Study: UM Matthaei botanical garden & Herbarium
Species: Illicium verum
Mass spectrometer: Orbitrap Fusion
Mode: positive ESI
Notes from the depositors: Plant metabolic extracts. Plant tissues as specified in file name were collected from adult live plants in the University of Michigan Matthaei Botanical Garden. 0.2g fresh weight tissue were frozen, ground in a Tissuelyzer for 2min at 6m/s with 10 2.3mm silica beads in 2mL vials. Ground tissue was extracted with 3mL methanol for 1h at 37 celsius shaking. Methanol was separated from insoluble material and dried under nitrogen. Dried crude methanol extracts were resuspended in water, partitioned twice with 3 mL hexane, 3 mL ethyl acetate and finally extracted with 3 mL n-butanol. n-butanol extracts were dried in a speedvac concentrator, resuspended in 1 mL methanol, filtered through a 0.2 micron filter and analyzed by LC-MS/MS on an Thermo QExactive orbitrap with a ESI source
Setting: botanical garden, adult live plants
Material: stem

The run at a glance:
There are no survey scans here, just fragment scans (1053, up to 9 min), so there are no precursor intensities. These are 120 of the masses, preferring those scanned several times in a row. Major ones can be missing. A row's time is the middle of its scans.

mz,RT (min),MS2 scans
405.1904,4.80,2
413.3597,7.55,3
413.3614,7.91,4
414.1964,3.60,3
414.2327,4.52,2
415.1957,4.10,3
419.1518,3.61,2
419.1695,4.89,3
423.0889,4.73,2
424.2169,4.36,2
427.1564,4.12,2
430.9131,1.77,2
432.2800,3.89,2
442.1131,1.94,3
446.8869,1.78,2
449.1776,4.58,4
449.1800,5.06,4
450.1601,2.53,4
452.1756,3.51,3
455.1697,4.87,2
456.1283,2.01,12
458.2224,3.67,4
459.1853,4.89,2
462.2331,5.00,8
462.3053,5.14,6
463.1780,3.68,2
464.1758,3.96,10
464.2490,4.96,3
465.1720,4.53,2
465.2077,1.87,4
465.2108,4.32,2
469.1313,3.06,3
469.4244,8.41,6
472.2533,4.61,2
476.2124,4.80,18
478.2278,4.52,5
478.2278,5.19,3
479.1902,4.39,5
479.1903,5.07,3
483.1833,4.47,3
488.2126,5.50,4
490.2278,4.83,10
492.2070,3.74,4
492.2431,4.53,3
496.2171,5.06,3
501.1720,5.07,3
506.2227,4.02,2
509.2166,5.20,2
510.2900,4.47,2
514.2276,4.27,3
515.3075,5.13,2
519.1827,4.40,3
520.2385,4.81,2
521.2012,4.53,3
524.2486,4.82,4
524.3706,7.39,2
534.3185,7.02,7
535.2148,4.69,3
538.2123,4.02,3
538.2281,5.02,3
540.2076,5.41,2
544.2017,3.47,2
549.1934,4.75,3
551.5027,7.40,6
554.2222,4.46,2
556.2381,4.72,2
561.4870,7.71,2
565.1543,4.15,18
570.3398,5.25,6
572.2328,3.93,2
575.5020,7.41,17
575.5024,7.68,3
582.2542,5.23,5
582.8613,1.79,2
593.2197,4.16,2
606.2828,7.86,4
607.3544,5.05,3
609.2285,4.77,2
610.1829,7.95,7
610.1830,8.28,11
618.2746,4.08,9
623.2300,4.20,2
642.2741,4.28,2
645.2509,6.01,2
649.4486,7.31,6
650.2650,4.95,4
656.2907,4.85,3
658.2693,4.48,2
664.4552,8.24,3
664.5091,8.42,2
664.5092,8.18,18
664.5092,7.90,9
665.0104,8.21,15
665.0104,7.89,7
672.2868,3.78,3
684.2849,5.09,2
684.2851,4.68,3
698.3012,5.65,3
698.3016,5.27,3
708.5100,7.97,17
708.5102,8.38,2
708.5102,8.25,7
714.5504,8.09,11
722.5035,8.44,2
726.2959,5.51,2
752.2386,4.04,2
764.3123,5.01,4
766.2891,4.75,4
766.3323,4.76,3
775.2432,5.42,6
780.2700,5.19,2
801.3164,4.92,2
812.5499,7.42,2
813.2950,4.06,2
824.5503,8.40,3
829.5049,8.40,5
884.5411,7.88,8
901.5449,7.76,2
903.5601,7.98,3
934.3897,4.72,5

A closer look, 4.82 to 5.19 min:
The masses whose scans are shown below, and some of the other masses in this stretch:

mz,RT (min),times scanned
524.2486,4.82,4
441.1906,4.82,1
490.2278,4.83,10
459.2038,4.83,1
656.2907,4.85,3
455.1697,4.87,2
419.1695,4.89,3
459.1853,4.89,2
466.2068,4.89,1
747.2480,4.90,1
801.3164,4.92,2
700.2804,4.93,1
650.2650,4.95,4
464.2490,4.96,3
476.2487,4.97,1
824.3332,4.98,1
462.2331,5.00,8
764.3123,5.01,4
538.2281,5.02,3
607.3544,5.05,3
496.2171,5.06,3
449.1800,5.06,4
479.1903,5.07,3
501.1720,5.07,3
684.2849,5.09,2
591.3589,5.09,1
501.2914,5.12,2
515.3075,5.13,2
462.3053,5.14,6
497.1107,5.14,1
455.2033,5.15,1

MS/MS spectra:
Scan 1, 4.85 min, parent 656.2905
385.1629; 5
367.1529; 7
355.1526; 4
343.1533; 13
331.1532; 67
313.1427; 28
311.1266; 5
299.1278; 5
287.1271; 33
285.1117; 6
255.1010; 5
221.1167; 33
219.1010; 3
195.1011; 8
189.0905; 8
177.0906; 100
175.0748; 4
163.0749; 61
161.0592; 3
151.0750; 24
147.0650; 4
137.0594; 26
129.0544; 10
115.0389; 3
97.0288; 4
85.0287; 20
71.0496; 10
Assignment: C31H46NO14+; most likely C31H42O14 as [M+NH4]+. No structure assigned.
Peak assignments: 343.1533 C20H23O5+; 331.1532 C19H23O5+; 313.1427 C19H21O4+; 311.1266 C19H19O4+; 299.1278 C18H19O4+; 287.1271 C17H19O4+; 285.1117 C17H17O4+; 255.1010 C16H15O3+; 221.1167 C13H17O3+; 195.1011 C11H15O3+; 189.0905 C12H13O2+; 177.0906 C11H13O2+; 163.0749 C10H11O2+; 151.0750 C9H11O2+; 137.0594 C8H9O2+; 129.0544 C6H9O3+; 97.0288 C5H5O2+; 85.0287 C4H5O2+; 71.0496 C4H7O+

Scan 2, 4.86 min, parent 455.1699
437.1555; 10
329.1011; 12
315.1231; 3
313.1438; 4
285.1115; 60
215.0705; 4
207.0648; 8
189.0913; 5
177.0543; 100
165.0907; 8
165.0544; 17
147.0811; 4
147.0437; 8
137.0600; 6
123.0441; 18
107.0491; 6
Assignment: C25H27O8+; most likely C25H26O8 as [M+H]+. No structure assigned.
Peak assignments: 329.1011 C18H17O6+; 285.1115 C17H17O4+; 207.0648 C11H11O4+; 189.0913 C12H13O2+; 177.0543 C10H9O3+; 165.0907 C10H13O2+; 165.0544 C9H9O3+; 147.0437 C9H7O2+; 137.0600 C8H9O2+; 123.0441 C7H7O2+; 107.0491 C7H7O+

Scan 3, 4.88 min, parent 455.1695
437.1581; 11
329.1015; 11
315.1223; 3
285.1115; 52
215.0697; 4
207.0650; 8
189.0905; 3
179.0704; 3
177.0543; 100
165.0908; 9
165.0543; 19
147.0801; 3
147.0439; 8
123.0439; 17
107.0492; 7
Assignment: The ion is C25H27O8+.
Peak assignments: 437.1581 C25H25O7+; 329.1015 C18H17O6+; 285.1115 C17H17O4+; 207.0650 C11H11O4+; 177.0543 C10H9O3+; 165.0908 C10H13O2+; 165.0543 C9H9O3+; 147.0439 C9H7O2+; 123.0439 C7H7O2+; 107.0492 C7H7O+

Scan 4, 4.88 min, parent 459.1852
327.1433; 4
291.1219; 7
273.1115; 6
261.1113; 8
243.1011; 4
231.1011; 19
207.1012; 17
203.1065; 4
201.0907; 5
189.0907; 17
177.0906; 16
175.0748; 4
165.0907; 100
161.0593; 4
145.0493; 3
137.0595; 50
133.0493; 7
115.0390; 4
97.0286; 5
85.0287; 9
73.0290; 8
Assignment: C21H31O11+; most likely C21H30O11 as [M+H]+. No structure assigned.
Peak assignments: 327.1433 C16H23O7+; 291.1219 C16H19O5+; 261.1113 C15H17O4+; 231.1011 C14H15O3+; 207.1012 C12H15O3+; 201.0907 C13H13O2+; 189.0907 C12H13O2+; 177.0906 C11H13O2+; 165.0907 C10H13O2+; 161.0593 C10H9O2+; 137.0595 C8H9O2+; 133.0493 C5H9O4+; 115.0390 C5H7O3+; 97.0286 C5H5O2+; 85.0287 C4H5O2+; 73.0290 C3H5O2+

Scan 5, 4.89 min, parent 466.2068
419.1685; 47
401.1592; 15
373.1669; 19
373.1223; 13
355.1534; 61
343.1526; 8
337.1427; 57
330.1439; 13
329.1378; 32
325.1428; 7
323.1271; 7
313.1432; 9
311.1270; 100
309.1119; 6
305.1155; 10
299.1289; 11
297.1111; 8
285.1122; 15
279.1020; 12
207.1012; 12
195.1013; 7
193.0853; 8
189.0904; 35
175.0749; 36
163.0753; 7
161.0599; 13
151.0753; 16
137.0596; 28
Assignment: Ion formula probably C23H32NO9+.
Peak assignments: 419.1685 C22H27O8+; 401.1592 C22H25O7+; 355.1534 C21H23O5+; 337.1427 C21H21O4+; 329.1378 C19H21O5+; 325.1428 C20H21O4+; 323.1271 C20H19O4+; 313.1432 C19H21O4+; 285.1122 C17H17O4+; 207.1012 C12H15O3+; 195.1013 C11H15O3+; 193.0853 C11H13O3+; 189.0904 C12H13O2+; 175.0749 C11H11O2+; 163.0753 C10H11O2+; 161.0599 C10H9O2+; 151.0753 C9H11O2+; 137.0596 C8H9O2+

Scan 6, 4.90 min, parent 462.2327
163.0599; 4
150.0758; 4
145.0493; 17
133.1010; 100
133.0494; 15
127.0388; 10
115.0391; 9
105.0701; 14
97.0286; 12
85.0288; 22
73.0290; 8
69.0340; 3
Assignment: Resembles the [M+NH4]+ spectrum of 2-(4-Methoxyphenyl)ethyl 6-O-alpha-L-arabinopyranosyl-beta-D-glucopyranoside (COc1ccc(CCOC2OC(COC3OCC(O)C(O)C3O)C(O)C(O)C2O)cc1, m/z 464.2126); the precursor differs by +CH2 -O. Formula C21H32O10, [M+NH4]+. The link is tentative.
Peak assignments: 163.0599 C6H11O5+; 150.0758 C5H12NO4+; 145.0493 C6H9O4+; 133.1010 C10H13+; 133.0494 C5H9O4+; 127.0388 C6H7O3+; 115.0391 C5H7O3+; 105.0701 C8H9+; 97.0286 C5H5O2+; 85.0288 C4H5O2+; 73.0290 C3H5O2+; 69.0340 C4H5O+

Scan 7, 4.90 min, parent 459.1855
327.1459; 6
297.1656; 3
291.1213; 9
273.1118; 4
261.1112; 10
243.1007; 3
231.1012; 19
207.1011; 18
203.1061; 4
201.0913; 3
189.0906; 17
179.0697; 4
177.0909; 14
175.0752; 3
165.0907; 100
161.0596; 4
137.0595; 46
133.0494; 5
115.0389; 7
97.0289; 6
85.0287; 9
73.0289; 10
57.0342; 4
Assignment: C21H31O11+; most likely C21H30O11 as [M+H]+. No structure assigned.
Peak assignments: 261.1112 C15H17O4+; 231.1012 C14H15O3+; 207.1011 C12H15O3+; 203.1061 C13H15O2+; 189.0906 C12H13O2+; 177.0909 C11H13O2+; 165.0907 C10H13O2+; 161.0596 C10H9O2+; 137.0595 C8H9O2+; 133.0494 C5H9O4+; 115.0389 C5H7O3+; 97.0289 C5H5O2+; 85.0287 C4H5O2+; 73.0289 C3H5O2+

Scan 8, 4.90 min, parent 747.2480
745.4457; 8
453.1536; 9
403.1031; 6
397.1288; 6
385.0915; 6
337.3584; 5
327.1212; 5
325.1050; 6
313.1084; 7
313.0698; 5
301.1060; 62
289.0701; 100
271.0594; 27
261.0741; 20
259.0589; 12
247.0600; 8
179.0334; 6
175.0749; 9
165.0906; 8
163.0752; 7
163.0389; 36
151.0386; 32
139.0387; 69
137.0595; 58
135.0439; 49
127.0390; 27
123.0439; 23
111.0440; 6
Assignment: C36H43O17+; most likely C36H42O17 as [M+H]+. No structure assigned.
Peak assignments: 453.1536 C25H25O8+; 403.1031 C20H19O9+; 397.1288 C22H21O7+; 385.0915 C20H17O8+; 313.0698 C17H13O6+; 301.1060 C17H17O5+; 289.0701 C15H13O6+; 271.0594 C15H11O5+; 247.0600 C13H11O5+; 179.0334 C9H7O4+; 175.0749 C11H11O2+; 165.0906 C10H13O2+; 163.0752 C10H11O2+; 163.0389 C9H7O3+; 151.0386 C8H7O3+; 139.0387 C7H7O3+; 137.0595 C8H9O2+; 135.0439 C8H7O2+; 127.0390 C6H7O3+; 123.0439 C7H7O2+; 111.0440 C6H7O2+

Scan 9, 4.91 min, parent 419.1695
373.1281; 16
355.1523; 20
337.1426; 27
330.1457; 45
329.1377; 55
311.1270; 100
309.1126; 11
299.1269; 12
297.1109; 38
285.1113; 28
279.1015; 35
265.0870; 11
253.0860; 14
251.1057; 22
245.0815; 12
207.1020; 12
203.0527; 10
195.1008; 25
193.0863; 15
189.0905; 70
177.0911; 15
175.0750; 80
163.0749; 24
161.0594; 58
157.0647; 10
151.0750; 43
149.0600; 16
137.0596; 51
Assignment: C22H27O8+; most likely C22H26O8 as [M+H]+. No structure assigned. Likely class: 2-arylbenzofuran flavonoids.
Peak assignments: 373.1281 C20H21O7+; 337.1426 C21H21O4+; 330.1457 C19H22O5+•; 329.1377 C19H21O5+; 311.1270 C19H19O4+; 309.1126 C19H17O4+; 299.1269 C18H19O4+; 285.1113 C17H17O4+; 253.0860 C16H13O3+; 251.1057 C17H15O2+; 245.0815 C14H13O4+; 207.1020 C12H15O3+; 195.1008 C11H15O3+; 193.0863 C11H13O3+; 189.0905 C12H13O2+; 177.0911 C11H13O2+; 175.0750 C11H11O2+; 163.0749 C10H11O2+; 161.0594 C10H9O2+; 157.0647 C11H9O+; 151.0750 C9H11O2+; 149.0600 C9H9O2+; 137.0596 C8H9O2+

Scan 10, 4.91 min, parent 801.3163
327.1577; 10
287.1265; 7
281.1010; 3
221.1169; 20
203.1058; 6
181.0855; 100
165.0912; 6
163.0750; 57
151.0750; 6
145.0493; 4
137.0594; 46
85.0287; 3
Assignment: The ion is C37H53O19+.
Peak assignments: 221.1169 C13H17O3+; 203.1058 C13H15O2+; 181.0855 C10H13O3+; 165.0912 C10H13O2+; 163.0750 C10H11O2+; 151.0750 C9H11O2+; 145.0493 C6H9O4+; 137.0594 C8H9O2+

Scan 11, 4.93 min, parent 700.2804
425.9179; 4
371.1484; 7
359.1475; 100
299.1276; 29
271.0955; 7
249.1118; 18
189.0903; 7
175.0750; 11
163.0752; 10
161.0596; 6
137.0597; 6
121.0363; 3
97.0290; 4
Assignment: C32H46NO16+; most likely C32H42O16 as [M+NH4]+. No structure assigned.

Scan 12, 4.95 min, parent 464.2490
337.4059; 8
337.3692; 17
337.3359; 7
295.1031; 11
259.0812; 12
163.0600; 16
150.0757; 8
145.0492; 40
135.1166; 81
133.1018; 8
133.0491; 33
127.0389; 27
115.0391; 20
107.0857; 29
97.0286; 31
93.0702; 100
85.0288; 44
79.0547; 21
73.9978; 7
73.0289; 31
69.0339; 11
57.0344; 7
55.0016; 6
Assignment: C21H38NO10+; most likely C21H34O10 as [M+NH4]+. No structure assigned. Likely class: Prenol lipids.
Peak assignments: 295.1031 C11H19O9+; 259.0812 C11H15O7+; 163.0600 C6H11O5+; 150.0757 C5H12NO4+; 145.0492 C6H9O4+; 135.1166 C10H15+; 133.1018 C10H13+; 133.0491 C5H9O4+; 127.0389 C6H7O3+; 115.0391 C5H7O3+; 107.0857 C8H11+; 97.0286 C5H5O2+; 93.0702 C7H9+; 85.0288 C4H5O2+; 79.0547 C6H7+; 73.0289 C3H5O2+; 69.0339 C4H5O+; 57.0344 C3H5O+
Structure candidates for C21H34O10 [M+NH4]+, most likely first: CC1(C)C2CC=C(COC3OC(COC4OCC(O)(CO)C4O)C(O)C(O)C3O)C1C2: 7%; CC1(C)C2CC=C(COC3OC(COC4OC(CO)C(O)C4O)C(O)C(O)C3O)C1C2: 6%; CC1(C)C2C=C(COC3OC(COC4OCC(O)(CO)C4O)C(O)C(O)C3O)CC1C2: 6%; CC1(C)C2CC=C(COC3OC(COC4OCC(O)C(O)C4O)C(O)C(O)C3O)C1C2: 5%; something else: 76%

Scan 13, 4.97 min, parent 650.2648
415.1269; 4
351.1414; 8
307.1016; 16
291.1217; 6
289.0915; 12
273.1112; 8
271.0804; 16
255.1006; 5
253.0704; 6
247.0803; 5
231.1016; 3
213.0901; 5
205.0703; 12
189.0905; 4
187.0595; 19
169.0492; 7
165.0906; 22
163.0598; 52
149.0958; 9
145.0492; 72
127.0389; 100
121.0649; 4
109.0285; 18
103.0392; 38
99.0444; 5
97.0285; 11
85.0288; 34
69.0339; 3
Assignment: C28H44NO16+; most likely C28H40O16 as [M+NH4]+. No structure assigned. Likely class: Saccharolipids.
Peak assignments: 307.1016 C12H19O9+; 291.1217 C16H19O5+; 289.0915 C12H17O8+; 273.1112 C16H17O4+; 271.0804 C12H15O7+; 255.1006 C16H15O3+; 253.0704 C12H13O6+; 247.0803 C10H15O7+; 213.0901 C14H13O2+; 205.0703 C8H13O6+; 187.0595 C8H11O5+; 169.0492 C8H9O4+; 165.0906 C10H13O2+; 163.0598 C6H11O5+; 149.0958 C10H13O+; 145.0492 C6H9O4+; 127.0389 C6H7O3+; 121.0649 C8H9O+; 109.0285 C6H5O2+; 103.0392 C4H7O3+; 99.0444 C5H7O2+; 97.0285 C5H5O2+; 85.0288 C4H5O2+

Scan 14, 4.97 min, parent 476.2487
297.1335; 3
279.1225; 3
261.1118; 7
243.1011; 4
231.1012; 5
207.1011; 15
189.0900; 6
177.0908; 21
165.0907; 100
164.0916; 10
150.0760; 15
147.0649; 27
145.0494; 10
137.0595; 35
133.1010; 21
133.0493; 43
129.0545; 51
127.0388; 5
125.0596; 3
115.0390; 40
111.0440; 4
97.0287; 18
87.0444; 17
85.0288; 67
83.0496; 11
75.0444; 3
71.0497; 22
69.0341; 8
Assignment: C22H38NO10+; most likely C22H34O10 as [M+NH4]+. No structure assigned.
Peak assignments: 261.1118 C15H17O4+; 231.1012 C14H15O3+; 207.1011 C12H15O3+; 189.0900 C12H13O2+; 177.0908 C11H13O2+; 165.0907 C10H13O2+; 164.0916 C6H14NO4+; 150.0760 C5H12NO4+; 147.0649 C6H11O4+; 145.0494 C6H9O4+; 137.0595 C8H9O2+; 133.1010 C10H13+; 133.0493 C5H9O4+; 129.0545 C6H9O3+; 127.0388 C6H7O3+; 115.0390 C5H7O3+; 97.0287 C5H5O2+; 87.0444 C4H7O2+; 85.0288 C4H5O2+; 83.0496 C5H7O+; 71.0497 C4H7O+; 69.0341 C4H5O+

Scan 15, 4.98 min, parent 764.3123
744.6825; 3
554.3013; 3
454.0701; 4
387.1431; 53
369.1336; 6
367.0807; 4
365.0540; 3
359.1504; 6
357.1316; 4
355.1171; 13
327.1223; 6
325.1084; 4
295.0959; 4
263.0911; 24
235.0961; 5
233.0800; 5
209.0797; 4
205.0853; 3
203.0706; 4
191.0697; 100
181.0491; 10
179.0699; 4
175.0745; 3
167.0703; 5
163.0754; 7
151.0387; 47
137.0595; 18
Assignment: [M+NH4]+ of C37H46O16; a weak lead is COc1cc(C2OC(c3cc(OC)c(OC(CO)C(O)c4ccc(OC5OC(CO)C(O)C(O)C5O)c(OC)c4)c(OC)c3)C3COCC23)ccc1O or something close to it. Likely class: Lignan glycosides.
Peak assignments: 387.1431 C21H23O7+; 369.1336 C21H21O6+; 367.0807 C20H15O7+; 355.1171 C20H19O6+; 327.1223 C19H19O5+; 295.0959 C18H15O4+; 263.0911 C14H15O5+; 235.0961 C13H15O4+; 233.0800 C13H13O4+; 203.0706 C12H11O3+; 191.0697 C11H11O3+; 181.0491 C9H9O4+; 167.0703 C9H11O3+; 163.0754 C10H11O2+; 151.0387 C8H7O3+; 137.0595 C8H9O2+

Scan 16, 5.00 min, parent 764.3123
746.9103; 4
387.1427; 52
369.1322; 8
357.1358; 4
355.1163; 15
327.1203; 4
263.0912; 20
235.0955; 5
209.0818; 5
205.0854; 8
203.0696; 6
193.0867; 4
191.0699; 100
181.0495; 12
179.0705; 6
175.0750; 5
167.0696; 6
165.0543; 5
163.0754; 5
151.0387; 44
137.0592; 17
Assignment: [M+NH4]+ of C37H46O16; a weak lead is COc1cc(C2OC(c3cc(OC)c(OC(CO)C(O)c4ccc(OC5OC(CO)C(O)C(O)C5O)c(OC)c4)c(OC)c3)C3COCC23)ccc1O or something close to it. Likely class: Lignan glycosides.
Peak assignments: 387.1427 C21H23O7+; 369.1322 C21H21O6+; 355.1163 C20H19O6+; 263.0912 C14H15O5+; 235.0955 C13H15O4+; 205.0854 C12H13O3+; 203.0696 C12H11O3+; 191.0699 C11H11O3+; 181.0495 C9H9O4+; 179.0705 C10H11O3+; 175.0750 C11H11O2+; 167.0696 C9H11O3+; 165.0543 C9H9O3+; 163.0754 C10H11O2+; 151.0387 C8H7O3+; 137.0592 C8H9O2+

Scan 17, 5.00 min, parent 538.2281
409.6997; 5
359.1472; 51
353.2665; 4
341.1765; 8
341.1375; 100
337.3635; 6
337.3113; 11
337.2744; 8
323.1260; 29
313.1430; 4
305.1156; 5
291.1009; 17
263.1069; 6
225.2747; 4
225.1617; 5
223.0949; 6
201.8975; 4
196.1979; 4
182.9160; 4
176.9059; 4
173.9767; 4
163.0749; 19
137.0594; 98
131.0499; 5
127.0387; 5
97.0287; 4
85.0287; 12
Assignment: [M+NH4]+ of C26H32O11; a weak lead is Matairesinoside, COc1cc(CC2COC(=O)C2Cc2ccc(OC3OC(CO)C(O)C(O)C3O)c(OC)c2)ccc1O or something close to it. Likely class: Lignan glycosides.
Peak assignments: 341.1375 C20H21O5+; 313.1430 C19H21O4+; 291.1009 C19H15O3+; 263.1069 C18H15O2+; 163.0749 C10H11O2+; 137.0594 C8H9O2+; 131.0499 C9H7O+; 127.0387 C6H7O3+; 85.0287 C4H5O2+

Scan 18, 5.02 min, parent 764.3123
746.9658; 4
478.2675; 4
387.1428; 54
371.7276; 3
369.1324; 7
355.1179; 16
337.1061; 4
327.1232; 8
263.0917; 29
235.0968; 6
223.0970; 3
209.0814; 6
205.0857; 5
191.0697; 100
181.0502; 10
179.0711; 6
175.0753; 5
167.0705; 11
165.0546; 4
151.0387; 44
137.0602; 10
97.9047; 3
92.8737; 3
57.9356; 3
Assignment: [M+NH4]+ of C37H46O16; a weak lead is COc1cc(C2OC(c3cc(OC)c(OC(CO)C(O)c4ccc(OC5OC(CO)C(O)C(O)C5O)c(OC)c4)c(OC)c3)C3COCC23)ccc1O or something close to it. Likely class: Lignan glycosides.
Peak assignments: 387.1428 C21H23O7+; 369.1324 C21H21O6+; 355.1179 C20H19O6+; 337.1061 C20H17O5+; 327.1232 C19H19O5+; 263.0917 C14H15O5+; 235.0968 C13H15O4+; 209.0814 C11H13O4+; 205.0857 C12H13O3+; 191.0697 C11H11O3+; 181.0502 C9H9O4+; 179.0711 C10H11O3+; 175.0753 C11H11O2+; 167.0705 C9H11O3+; 165.0546 C9H9O3+; 151.0387 C8H7O3+; 137.0602 C8H9O2+

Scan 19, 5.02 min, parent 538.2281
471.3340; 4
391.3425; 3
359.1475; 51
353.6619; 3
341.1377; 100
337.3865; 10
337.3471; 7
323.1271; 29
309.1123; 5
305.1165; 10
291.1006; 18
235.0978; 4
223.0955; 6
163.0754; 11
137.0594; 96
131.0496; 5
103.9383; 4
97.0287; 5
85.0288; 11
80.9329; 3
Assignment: [M+NH4]+ of C26H32O11; a weak lead is Matairesinoside, COc1cc(CC2COC(=O)C2Cc2ccc(OC3OC(CO)C(O)C(O)C3O)c(OC)c2)ccc1O or something close to it. Likely class: Lignan glycosides.
Peak assignments: 341.1377 C20H21O5+; 291.1006 C19H15O3+; 223.0955 C12H15O4+; 163.0754 C10H11O2+; 137.0594 C8H9O2+; 131.0496 C9H7O+; 97.0287 C5H5O2+; 85.0288 C4H5O2+

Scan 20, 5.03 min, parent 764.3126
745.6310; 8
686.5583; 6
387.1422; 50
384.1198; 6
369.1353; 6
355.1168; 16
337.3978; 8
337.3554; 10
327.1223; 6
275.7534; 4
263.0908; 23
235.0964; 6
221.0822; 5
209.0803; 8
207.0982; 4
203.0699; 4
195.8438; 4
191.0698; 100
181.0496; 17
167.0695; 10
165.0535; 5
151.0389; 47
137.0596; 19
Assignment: [M+NH4]+ of C37H46O16; a weak lead is COc1cc(C2OC(c3cc(OC)c(OC(CO)C(O)c4ccc(OC5OC(CO)C(O)C(O)C5O)c(OC)c4)c(OC)c3)C3COCC23)ccc1O or something close to it. Likely class: Lignan glycosides.
Peak assignments: 355.1168 C20H19O6+; 327.1223 C19H19O5+; 263.0908 C14H15O5+; 235.0964 C13H15O4+; 209.0803 C11H13O4+; 203.0699 C12H11O3+; 191.0698 C11H11O3+; 181.0496 C9H9O4+; 167.0695 C9H11O3+; 165.0535 C9H9O3+; 151.0389 C8H7O3+; 137.0596 C8H9O2+

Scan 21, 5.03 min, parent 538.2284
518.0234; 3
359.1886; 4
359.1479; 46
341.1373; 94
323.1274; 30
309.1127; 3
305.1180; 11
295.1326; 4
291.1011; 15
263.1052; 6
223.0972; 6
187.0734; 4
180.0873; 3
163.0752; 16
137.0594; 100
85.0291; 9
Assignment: [M+NH4]+ of C26H32O11; a weak lead is Matairesinoside, COc1cc(CC2COC(=O)C2Cc2ccc(OC3OC(CO)C(O)C(O)C3O)c(OC)c2)ccc1O or something close to it. Likely class: Lignan glycosides.
Peak assignments: 359.1479 C20H23O6+; 341.1373 C20H21O5+; 291.1011 C19H15O3+; 223.0972 C12H15O4+; 163.0752 C10H11O2+; 137.0594 C8H9O2+; 85.0291 C4H5O2+

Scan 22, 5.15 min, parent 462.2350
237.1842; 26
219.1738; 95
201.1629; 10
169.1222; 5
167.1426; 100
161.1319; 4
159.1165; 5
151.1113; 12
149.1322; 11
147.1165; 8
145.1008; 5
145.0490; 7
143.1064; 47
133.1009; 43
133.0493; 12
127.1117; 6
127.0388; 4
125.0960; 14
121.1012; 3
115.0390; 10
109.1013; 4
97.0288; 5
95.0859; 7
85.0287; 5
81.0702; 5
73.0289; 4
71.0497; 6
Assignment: Low-mass fragments fit 167.1426 C11H19O+, 151.1113 C10H15O+, 149.1322 C11H17+, 147.1165 C11H15+, 145.1008 C11H13+, 143.1064 C8H15O2+, 133.1009 C10H13+, 133.0493 C5H9O4+, 127.1117 C8H15O+, 125.0960 C8H13O+, 115.0390 C5H7O3+, 95.0859 C7H11+. No formula scored well. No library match.

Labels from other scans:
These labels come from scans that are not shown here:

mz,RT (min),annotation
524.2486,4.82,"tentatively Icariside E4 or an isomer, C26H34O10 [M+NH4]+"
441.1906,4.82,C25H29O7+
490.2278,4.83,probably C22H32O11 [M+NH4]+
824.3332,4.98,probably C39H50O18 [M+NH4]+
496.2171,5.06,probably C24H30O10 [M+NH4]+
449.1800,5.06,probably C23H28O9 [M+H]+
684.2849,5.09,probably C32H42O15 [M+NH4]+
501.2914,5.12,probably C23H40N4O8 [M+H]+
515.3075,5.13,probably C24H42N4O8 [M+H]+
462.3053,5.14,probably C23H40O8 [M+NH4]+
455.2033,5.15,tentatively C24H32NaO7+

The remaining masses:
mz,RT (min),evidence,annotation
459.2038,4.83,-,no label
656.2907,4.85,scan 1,probably C31H42O14 [M+NH4]+
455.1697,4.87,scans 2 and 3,probably C25H26O8 [M+H]+
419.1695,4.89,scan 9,probably C22H26O8 [M+H]+
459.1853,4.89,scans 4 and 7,probably C21H30O11 [M+H]+
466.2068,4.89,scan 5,tentatively C23H32NO9+
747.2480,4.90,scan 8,probably C36H42O17 [M+H]+
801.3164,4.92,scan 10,C37H53O19+
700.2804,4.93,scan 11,probably C32H42O16 [M+NH4]+
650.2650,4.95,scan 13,probably C28H40O16 [M+NH4]+
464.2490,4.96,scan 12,probably C21H34O10 [M+NH4]+
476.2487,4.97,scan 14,probably C22H34O10 [M+NH4]+
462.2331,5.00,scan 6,probably C21H32O10 [M+NH4]+
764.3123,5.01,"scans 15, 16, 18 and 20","tentatively COc1cc(C2OC(c3cc(OC)c(OC(CO)C(O)c4ccc(OC5OC(CO)C(O)C(O)C5O)c(OC)c4)c(OC)c3)C3COCC23)ccc1O or an isomer, C37H46O16 [M+NH4]+"
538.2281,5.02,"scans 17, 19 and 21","tentatively Matairesinoside or an isomer, C26H32O11 [M+NH4]+"
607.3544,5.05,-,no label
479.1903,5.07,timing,probably [M+H]+ of the molecule that gives 496.2171 (C24H30O10)
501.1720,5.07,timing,probably [M+Na]+ of the molecule that gives 496.2171 (C24H30O10)
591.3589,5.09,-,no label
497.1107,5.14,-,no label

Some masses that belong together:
- At 5.06 min, 3 masses probably come from one molecule, C24H30O10: 496.2171 [M+NH4]+, 479.1903 [M+H]+ and 501.1720 [M+Na]+.